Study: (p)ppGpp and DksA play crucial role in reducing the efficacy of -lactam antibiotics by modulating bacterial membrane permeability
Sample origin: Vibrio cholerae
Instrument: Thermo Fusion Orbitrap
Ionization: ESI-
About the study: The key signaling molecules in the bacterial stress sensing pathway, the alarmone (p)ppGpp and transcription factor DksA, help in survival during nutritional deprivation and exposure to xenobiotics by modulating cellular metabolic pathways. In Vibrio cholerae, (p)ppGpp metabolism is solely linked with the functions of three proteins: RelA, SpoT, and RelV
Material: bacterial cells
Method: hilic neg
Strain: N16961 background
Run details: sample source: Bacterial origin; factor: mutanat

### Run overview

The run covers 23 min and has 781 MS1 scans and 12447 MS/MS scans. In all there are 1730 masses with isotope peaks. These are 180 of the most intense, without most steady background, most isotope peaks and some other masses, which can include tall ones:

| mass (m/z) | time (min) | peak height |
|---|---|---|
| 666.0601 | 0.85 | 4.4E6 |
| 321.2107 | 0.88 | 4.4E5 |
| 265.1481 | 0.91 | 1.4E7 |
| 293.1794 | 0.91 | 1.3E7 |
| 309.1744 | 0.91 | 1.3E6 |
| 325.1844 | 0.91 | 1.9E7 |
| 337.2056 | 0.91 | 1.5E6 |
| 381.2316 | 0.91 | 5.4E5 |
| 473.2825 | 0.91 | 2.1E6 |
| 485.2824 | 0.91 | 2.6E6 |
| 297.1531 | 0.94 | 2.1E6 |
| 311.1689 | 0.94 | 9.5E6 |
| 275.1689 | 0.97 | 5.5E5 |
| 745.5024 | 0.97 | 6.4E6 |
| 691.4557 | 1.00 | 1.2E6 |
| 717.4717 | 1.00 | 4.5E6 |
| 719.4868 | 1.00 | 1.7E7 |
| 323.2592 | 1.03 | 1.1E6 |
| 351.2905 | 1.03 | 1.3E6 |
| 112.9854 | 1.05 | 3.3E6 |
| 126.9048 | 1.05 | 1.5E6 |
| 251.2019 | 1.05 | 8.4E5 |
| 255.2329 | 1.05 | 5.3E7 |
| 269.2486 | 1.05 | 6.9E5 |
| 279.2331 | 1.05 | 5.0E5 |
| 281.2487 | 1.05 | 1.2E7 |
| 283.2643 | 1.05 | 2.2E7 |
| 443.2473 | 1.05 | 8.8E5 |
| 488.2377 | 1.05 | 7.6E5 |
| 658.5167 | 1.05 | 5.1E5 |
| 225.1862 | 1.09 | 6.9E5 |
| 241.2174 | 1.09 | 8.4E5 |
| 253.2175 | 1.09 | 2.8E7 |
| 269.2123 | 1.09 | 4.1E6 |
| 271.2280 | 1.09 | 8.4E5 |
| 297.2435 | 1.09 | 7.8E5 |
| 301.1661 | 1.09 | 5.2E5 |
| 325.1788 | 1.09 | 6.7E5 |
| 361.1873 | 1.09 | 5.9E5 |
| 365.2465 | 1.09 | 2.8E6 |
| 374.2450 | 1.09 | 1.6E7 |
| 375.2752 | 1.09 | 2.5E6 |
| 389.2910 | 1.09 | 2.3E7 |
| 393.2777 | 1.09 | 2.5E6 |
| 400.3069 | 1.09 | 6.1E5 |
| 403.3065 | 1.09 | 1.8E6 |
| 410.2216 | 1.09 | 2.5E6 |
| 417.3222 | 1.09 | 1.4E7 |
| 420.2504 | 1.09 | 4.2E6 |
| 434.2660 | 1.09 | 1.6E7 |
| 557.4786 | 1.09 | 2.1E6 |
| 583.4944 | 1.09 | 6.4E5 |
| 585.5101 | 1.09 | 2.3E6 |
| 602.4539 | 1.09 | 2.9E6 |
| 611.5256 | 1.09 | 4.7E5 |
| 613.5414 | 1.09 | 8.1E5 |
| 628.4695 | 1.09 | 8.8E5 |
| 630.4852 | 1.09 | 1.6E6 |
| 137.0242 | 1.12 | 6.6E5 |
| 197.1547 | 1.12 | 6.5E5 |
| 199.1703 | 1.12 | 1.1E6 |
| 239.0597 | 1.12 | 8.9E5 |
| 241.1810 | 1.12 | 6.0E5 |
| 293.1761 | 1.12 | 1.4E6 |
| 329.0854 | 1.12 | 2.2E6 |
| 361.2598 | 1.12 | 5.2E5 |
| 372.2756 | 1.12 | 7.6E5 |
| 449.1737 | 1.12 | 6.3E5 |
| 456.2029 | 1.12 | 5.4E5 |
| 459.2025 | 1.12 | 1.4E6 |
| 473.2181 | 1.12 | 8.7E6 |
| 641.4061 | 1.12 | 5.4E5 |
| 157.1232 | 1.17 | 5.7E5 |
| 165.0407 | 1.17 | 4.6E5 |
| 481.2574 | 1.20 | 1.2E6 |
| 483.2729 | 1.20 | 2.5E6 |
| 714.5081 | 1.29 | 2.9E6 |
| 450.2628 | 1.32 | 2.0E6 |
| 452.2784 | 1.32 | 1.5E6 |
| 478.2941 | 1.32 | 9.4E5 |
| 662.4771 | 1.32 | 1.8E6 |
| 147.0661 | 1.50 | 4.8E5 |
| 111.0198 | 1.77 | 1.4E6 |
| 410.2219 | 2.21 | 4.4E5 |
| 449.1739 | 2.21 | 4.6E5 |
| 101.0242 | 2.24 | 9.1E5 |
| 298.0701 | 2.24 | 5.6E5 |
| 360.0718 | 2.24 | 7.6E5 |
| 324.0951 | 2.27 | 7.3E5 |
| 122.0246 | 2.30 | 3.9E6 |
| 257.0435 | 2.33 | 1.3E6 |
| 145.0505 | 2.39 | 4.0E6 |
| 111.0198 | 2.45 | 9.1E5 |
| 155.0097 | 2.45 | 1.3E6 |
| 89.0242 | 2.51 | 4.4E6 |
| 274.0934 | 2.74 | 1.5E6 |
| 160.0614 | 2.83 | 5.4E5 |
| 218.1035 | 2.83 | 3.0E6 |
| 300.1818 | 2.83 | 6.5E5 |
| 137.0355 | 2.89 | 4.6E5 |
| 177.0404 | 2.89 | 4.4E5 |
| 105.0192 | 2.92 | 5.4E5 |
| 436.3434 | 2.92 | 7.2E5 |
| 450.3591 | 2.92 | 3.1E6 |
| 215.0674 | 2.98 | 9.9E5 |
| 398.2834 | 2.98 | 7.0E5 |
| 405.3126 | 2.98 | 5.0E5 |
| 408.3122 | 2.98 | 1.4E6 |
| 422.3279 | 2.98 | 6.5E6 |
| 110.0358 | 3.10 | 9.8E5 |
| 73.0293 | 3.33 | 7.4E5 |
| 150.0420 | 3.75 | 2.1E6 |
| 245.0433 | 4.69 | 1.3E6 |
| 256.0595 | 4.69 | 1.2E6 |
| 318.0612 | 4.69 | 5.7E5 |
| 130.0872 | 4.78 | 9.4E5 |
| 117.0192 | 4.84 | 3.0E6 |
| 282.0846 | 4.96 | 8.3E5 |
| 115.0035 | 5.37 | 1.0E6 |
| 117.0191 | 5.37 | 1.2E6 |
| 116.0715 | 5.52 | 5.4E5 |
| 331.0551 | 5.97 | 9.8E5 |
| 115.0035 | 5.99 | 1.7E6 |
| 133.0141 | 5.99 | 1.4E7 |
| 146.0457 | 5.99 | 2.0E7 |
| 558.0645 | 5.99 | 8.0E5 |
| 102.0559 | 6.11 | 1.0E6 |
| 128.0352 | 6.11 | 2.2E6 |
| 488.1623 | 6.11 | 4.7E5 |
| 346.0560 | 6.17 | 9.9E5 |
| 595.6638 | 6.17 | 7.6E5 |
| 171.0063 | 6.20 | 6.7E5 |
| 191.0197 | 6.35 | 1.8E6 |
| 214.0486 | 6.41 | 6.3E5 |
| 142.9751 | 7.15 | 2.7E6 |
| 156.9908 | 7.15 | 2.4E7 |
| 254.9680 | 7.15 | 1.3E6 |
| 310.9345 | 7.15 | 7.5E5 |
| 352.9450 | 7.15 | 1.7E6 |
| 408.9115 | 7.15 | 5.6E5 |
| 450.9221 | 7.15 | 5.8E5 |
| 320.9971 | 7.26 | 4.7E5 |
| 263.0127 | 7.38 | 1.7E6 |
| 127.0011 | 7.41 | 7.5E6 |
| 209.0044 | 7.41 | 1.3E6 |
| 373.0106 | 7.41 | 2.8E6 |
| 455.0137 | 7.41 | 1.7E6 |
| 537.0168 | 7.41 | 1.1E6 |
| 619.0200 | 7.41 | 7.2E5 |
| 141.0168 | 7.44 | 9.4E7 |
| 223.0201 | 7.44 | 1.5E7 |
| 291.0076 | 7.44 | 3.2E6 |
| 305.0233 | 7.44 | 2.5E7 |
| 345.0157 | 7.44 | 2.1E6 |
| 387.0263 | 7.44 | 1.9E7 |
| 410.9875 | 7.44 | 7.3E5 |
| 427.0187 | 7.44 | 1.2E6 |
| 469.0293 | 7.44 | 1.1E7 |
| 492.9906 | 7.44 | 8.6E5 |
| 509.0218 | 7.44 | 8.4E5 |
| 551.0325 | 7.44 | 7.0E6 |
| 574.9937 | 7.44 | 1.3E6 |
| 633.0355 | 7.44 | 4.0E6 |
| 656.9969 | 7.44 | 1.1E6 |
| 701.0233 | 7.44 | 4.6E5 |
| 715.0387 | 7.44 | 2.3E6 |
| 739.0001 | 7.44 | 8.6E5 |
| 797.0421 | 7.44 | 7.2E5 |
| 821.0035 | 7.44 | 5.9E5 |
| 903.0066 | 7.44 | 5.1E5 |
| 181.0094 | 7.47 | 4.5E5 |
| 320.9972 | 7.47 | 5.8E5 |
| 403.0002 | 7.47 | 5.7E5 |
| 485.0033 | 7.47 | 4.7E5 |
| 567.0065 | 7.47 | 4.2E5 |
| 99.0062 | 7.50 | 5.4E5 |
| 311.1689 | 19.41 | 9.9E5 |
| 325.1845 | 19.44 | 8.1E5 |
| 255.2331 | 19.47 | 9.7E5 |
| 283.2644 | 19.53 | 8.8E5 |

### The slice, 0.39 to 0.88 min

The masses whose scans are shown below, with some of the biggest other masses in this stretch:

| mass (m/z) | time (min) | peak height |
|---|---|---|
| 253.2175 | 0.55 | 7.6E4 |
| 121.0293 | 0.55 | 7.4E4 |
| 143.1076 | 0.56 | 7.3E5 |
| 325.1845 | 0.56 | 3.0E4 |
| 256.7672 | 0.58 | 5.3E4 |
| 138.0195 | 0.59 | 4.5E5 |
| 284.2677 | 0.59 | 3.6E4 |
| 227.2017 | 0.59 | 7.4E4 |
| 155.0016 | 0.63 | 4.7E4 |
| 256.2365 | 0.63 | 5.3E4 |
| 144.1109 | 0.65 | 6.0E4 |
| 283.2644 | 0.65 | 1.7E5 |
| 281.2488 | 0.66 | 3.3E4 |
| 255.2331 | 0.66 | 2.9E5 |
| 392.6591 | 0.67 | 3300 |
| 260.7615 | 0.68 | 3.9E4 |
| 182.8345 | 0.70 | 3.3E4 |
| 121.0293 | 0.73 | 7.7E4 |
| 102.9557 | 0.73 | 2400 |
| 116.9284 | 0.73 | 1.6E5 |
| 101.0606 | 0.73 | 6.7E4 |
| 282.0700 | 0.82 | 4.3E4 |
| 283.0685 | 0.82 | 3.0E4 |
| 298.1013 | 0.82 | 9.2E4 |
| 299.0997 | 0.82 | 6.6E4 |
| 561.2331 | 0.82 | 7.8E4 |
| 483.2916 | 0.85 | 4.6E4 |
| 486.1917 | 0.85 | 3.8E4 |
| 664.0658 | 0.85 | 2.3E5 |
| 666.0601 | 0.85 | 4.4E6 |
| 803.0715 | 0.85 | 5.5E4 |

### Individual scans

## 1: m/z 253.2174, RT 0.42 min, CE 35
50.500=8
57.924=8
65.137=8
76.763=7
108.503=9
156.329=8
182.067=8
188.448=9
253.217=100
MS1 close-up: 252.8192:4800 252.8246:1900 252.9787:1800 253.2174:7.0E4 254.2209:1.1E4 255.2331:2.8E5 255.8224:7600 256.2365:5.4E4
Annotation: Ion formula probably C16H29O2-. This scan alone may not settle the call.

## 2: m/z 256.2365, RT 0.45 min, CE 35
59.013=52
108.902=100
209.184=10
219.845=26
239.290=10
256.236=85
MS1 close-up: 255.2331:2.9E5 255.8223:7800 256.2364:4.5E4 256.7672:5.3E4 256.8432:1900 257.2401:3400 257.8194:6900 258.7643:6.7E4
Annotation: Ion formula C16H31O2-; adduct and structure open. The selected precursor is its M+1 isotope peak. The spectrum may be mixed.

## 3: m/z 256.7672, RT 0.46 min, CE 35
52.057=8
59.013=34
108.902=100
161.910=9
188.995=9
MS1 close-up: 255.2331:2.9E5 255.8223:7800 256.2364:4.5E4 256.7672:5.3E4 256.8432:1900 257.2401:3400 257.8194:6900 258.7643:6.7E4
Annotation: Reads as inorganic or metal-containing ion. This scan alone may not settle the call.

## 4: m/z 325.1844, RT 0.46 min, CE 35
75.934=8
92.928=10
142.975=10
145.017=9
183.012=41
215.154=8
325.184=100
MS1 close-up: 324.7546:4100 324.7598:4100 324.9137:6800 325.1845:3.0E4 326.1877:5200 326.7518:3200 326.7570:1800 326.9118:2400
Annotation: Ion formula probably C18H29O3S-. This scan alone may not settle the call.

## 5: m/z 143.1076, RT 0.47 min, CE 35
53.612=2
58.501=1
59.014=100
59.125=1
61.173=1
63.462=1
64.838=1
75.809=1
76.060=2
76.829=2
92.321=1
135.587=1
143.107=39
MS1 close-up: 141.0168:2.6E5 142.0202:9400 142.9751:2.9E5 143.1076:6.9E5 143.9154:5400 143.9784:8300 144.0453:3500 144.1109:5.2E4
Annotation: Ion C8H15O2-, likely [M-H]- of C8H16O2; structure open. This scan alone may not settle the call.
Candidates for C8H16O2 [M-H]-, with the chance of each: Hexyl acetate, CCCCCCOC(C)=O (22%) | none of these (78%)
Peaks: 59.014 C2H3O2- | 143.107 precursor

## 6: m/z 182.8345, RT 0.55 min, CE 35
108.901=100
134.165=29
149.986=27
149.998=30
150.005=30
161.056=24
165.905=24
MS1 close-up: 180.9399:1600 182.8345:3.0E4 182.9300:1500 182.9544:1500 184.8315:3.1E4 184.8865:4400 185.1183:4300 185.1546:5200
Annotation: Reads as inorganic or metal-containing ion. This scan alone may not settle the call.

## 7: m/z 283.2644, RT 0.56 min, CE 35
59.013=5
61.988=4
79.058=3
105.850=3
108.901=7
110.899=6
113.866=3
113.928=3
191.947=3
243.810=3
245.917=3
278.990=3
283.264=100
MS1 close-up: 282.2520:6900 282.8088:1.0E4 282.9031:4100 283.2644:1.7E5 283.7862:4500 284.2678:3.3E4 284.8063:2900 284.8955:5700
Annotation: Ion formula probably C18H35O2-.

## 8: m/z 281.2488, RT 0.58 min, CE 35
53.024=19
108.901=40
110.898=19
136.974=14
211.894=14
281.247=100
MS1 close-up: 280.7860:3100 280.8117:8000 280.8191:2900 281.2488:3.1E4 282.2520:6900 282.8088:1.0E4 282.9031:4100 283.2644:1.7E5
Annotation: Ion formula probably C18H33O2-. This scan alone may not settle the call. Much of the strong signal is not assigned to this ion.

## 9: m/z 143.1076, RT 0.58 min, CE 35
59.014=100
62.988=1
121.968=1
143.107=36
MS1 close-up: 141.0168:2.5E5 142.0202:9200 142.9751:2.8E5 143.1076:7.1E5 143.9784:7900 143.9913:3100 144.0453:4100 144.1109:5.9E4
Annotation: Ion C8H15O2-, likely [M-H]- of C8H16O2; structure open.
Candidates for C8H16O2 [M-H]-, with the chance of each: Hexyl acetate, CCCCCCOC(C)=O (25%) | none of these (75%)
Peaks: 59.014 C2H3O2- | 143.107 precursor

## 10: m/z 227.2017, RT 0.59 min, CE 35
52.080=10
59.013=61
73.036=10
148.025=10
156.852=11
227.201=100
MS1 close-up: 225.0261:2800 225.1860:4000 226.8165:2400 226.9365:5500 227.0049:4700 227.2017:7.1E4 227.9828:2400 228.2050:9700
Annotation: Ion C14H27O2-, likely [M-H]- of C14H28O2; structure open.
Candidates for C14H28O2 [M-H]-, with the chance of each: Dodecyl acetate, CCCCCCCCCCCCOC(C)=O (19%) | none of these (81%)
Peaks: 59.013 C2H3O2- | 227.201 precursor

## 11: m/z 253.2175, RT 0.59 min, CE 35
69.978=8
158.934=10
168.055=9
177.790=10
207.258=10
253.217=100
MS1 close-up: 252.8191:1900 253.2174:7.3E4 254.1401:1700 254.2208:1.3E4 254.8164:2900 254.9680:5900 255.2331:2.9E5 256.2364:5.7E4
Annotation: Ion formula probably C16H29O2-.

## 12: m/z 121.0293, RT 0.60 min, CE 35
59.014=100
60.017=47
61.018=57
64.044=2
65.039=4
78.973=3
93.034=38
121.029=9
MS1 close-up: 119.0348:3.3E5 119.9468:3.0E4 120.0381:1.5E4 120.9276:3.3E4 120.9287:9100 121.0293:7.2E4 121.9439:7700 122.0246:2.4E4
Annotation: Ion C7H5O2-, likely [M-H]- of C7H6O2; structure open.

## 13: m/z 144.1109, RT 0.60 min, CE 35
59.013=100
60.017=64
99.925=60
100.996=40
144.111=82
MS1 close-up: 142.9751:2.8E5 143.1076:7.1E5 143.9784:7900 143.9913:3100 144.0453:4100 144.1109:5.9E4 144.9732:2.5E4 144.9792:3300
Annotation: Ion formula C8H15O2-; adduct and structure open. The selected precursor is its M+1 isotope peak.

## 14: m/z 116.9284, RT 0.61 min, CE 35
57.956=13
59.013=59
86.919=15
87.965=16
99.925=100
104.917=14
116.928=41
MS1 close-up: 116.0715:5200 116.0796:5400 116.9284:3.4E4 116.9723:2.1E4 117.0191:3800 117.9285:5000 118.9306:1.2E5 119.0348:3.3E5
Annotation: Reads as inorganic or metal-containing ion.

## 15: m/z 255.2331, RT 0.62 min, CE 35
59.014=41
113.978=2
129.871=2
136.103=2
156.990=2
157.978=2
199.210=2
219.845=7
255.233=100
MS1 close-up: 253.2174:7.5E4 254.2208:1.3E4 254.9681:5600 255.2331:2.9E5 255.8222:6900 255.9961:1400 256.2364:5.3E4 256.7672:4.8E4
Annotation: [M-H]- of C16H32O2; a weak lead is Palmitic acid, CCCCCCCCCCCCCCCC(=O)O or something close to it.
Candidates for C16H32O2 [M-H]-, with the chance of each: Palmitic acid, CCCCCCCCCCCCCCCC(=O)O (27%) | none of these (73%)
Peaks: 59.014 C2H3O2- | 255.233 precursor

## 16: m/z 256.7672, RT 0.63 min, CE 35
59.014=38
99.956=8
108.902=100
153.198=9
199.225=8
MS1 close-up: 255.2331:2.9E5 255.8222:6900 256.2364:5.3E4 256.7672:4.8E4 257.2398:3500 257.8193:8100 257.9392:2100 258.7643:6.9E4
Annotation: Reads as inorganic or metal-containing ion. This scan alone may not settle the call. The spectrum may be mixed.

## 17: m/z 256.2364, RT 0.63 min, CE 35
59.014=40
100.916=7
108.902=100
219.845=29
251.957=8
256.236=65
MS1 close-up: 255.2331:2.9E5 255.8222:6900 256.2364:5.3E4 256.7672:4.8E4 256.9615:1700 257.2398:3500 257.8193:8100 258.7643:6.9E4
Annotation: Ion formula C16H31O2-; adduct and structure open. The selected precursor is its M+1 isotope peak. The spectrum may be mixed.

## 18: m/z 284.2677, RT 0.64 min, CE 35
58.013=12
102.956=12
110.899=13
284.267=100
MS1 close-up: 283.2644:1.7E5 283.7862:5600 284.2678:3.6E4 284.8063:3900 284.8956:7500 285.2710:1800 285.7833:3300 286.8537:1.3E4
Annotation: Ion formula probably C18H35O2-. The selected precursor is its M+1 isotope peak.

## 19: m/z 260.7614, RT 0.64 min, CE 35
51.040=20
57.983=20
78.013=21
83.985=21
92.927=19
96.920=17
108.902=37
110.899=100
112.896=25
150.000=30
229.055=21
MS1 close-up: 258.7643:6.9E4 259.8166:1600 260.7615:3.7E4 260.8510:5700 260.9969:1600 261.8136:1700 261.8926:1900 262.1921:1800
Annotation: Reads as inorganic or metal-containing ion.

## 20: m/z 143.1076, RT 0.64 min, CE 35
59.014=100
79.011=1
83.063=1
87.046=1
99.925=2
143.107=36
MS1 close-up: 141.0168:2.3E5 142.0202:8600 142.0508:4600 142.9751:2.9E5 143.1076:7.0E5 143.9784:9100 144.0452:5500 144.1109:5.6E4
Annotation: Ion formula C8H15O2-; adduct and structure open.
Peaks: 59.014 C2H3O2- | 143.107 precursor

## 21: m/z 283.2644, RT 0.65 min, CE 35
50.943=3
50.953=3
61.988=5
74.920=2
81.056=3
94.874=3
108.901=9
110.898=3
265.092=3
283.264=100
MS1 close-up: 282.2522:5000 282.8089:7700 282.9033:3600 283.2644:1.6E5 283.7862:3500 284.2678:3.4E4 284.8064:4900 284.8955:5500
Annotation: Ion formula probably C18H35O2-.

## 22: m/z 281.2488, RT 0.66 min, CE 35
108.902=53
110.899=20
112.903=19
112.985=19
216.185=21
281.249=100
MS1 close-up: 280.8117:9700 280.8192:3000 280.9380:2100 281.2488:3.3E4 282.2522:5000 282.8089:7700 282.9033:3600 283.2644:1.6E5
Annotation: Ion formula probably C18H33O2-. Much of the strong signal is not assigned to this ion.

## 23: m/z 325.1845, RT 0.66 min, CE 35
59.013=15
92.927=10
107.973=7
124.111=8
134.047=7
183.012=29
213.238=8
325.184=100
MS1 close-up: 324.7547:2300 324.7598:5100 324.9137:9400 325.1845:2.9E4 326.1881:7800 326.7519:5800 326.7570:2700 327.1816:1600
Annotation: [M-H]- of C18H30O3S; a weak lead is Dodecylbenzenesulfonic acid, CCCCCCCCCCCCc1ccc(S(=O)(=O)O)cc1 or something close to it. Class: Benzene and substituted derivatives. This scan alone may not settle the call.
Candidates for C18H30O3S [M-H]-, with the chance of each: Dodecylbenzenesulfonic acid, CCCCCCCCCCCCc1ccc(S(=O)(=O)O)cc1 (34%) | 4-dodecan-3-ylbenzenesulfonic acid, CCCCCCCCCC(CC)c1ccc(S(=O)(=O)O)cc1 (4%) | none of these (62%)
Peaks: 59.013 C2H3O2- | 183.012 C8H7O3S- | 325.184 precursor

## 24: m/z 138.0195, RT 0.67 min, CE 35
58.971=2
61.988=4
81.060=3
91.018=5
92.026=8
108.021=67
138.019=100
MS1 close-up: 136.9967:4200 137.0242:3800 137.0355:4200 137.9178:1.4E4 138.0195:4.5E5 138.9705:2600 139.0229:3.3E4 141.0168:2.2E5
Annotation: Ion C6H4NO3-, likely [M-H]- of C6H5NO3; structure open.

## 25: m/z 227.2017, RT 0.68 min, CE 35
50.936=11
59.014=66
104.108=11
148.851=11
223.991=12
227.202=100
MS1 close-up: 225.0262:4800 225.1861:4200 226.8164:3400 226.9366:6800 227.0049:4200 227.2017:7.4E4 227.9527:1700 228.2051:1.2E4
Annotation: Ion C14H27O2-, likely [M-H]- of C14H28O2; structure open.
Candidates for C14H28O2 [M-H]-, with the chance of each: Dodecyl acetate, CCCCCCCCCCCCOC(C)=O (25%) | none of these (75%)
Peaks: 59.014 C2H3O2- | 227.202 precursor

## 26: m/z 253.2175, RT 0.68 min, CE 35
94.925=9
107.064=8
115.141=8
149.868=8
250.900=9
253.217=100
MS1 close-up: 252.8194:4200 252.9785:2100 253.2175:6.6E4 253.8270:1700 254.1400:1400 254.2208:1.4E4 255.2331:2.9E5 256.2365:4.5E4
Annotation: Ion formula probably C16H29O2-. This scan alone may not settle the call.

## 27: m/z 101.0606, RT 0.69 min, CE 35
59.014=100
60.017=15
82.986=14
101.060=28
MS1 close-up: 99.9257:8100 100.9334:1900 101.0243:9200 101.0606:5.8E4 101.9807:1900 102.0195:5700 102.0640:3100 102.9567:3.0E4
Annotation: Ion formula probably C5H9O2-.
Peaks: 59.014 C2H3O2- | 101.060 precursor

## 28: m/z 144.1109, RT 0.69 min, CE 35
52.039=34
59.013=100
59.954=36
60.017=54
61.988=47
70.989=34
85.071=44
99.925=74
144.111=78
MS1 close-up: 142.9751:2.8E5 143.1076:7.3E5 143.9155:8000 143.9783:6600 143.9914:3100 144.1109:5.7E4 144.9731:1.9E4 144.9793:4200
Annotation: Ion formula C8H15O2-; adduct and structure open. The selected precursor is its M+1 isotope peak.

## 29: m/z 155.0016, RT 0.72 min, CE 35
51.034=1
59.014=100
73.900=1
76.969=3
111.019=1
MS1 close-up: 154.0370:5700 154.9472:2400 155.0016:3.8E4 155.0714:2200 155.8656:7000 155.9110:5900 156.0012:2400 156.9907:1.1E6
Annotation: Formula candidates: C3H7O5S-, score 0.25.

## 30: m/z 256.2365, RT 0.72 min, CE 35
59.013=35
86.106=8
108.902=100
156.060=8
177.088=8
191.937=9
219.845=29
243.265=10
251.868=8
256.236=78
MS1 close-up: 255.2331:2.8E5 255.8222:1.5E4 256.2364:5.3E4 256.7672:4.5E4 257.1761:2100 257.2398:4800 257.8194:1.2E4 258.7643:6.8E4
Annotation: Ion formula C16H31O2-; adduct and structure open. The selected precursor is its M+1 isotope peak. The spectrum may be mixed.

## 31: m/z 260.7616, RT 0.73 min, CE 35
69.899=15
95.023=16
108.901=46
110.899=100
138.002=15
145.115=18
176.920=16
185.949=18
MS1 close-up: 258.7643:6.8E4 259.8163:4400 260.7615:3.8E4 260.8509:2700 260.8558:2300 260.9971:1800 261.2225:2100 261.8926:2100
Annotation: Reads as inorganic or metal-containing ion.

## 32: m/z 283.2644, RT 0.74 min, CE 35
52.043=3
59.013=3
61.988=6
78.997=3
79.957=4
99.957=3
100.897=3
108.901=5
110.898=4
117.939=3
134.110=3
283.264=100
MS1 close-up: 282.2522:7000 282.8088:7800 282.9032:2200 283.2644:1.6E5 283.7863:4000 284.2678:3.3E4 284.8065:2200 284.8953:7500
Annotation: Ion formula probably C18H35O2-.

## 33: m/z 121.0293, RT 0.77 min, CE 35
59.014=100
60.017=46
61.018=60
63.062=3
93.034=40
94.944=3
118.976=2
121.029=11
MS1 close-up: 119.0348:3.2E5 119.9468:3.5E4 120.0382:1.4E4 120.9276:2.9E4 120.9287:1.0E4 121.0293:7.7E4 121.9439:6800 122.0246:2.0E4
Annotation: Ion C7H5O2-, likely [M-H]- of C7H6O2; structure open.

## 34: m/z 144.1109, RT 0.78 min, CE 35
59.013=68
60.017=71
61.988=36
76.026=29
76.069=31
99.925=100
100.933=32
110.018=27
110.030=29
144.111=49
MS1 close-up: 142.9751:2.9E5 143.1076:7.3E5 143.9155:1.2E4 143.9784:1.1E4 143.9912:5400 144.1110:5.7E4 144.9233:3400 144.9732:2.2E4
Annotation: Ion formula probably C8H15O2-. The selected precursor is its M+1 isotope peak.

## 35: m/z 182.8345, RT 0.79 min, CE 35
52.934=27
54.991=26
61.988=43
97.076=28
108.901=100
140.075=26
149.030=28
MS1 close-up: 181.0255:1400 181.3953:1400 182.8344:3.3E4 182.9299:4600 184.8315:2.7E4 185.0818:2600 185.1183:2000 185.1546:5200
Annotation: Reads as inorganic or metal-containing ion. This scan alone may not settle the call.

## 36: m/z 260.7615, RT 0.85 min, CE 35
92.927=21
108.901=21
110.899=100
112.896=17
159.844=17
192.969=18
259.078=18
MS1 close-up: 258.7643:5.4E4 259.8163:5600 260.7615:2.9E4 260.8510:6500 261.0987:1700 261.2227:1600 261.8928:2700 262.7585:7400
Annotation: Reads as inorganic or metal-containing ion. This scan alone may not settle the call.

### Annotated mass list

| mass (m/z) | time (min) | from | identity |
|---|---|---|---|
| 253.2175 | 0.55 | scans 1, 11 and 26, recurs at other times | tentatively C16H29O2- (perhaps background, or a peak's tail) |
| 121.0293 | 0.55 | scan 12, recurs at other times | probably C7H6O2 [M-H]- (perhaps background, or a peak's tail) |
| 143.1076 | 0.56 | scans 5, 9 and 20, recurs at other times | probably C8H16O2 [M-H]- (perhaps background, or a peak's tail) |
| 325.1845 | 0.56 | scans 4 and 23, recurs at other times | tentatively Dodecylbenzenesulfonic acid or an isomer, C18H30O3S [M-H]-, usually a lab contaminant (perhaps background, or a peak's tail) |
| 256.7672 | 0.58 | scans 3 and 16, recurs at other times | probably an inorganic or metal-containing ion (perhaps background, or a peak's tail) |
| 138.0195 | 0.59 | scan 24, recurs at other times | probably C6H5NO3 [M-H]- (perhaps background, or a peak's tail) |
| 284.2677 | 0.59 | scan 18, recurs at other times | perhaps an isotope peak of C18H35O2- (perhaps background, or a peak's tail) |
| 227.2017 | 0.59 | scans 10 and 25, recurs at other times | probably C14H28O2 [M-H]- (perhaps background, or a peak's tail) |
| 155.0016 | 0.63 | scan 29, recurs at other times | unknown (perhaps background, or a peak's tail) |
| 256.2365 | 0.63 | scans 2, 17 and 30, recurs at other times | perhaps an isotope peak of C16H31O2- (perhaps background, or a peak's tail) |
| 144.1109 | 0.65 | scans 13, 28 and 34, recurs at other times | perhaps an isotope peak of C8H15O2- (perhaps background, or a peak's tail) |
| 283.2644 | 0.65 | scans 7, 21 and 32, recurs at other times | tentatively C18H35O2- (perhaps background, or a peak's tail) |
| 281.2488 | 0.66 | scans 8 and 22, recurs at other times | tentatively C18H33O2- (the spectrum may be mixed) (perhaps background, or a peak's tail) |
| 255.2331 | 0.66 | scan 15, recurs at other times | tentatively Palmitic acid or an isomer, C16H32O2 [M-H]- (perhaps background, or a peak's tail) |
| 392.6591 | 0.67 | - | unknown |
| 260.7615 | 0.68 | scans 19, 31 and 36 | probably an inorganic or metal-containing ion |
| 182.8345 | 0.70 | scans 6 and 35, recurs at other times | probably an inorganic or metal-containing ion (perhaps background, or a peak's tail) |
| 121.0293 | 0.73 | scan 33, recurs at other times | probably C7H6O2 [M-H]- (perhaps background, or a peak's tail) |
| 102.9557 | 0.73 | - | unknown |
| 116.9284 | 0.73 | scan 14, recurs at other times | probably an inorganic or metal-containing ion (perhaps background, or a peak's tail) |
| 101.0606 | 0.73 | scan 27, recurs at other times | tentatively C5H9O2- (perhaps background, or a peak's tail) |
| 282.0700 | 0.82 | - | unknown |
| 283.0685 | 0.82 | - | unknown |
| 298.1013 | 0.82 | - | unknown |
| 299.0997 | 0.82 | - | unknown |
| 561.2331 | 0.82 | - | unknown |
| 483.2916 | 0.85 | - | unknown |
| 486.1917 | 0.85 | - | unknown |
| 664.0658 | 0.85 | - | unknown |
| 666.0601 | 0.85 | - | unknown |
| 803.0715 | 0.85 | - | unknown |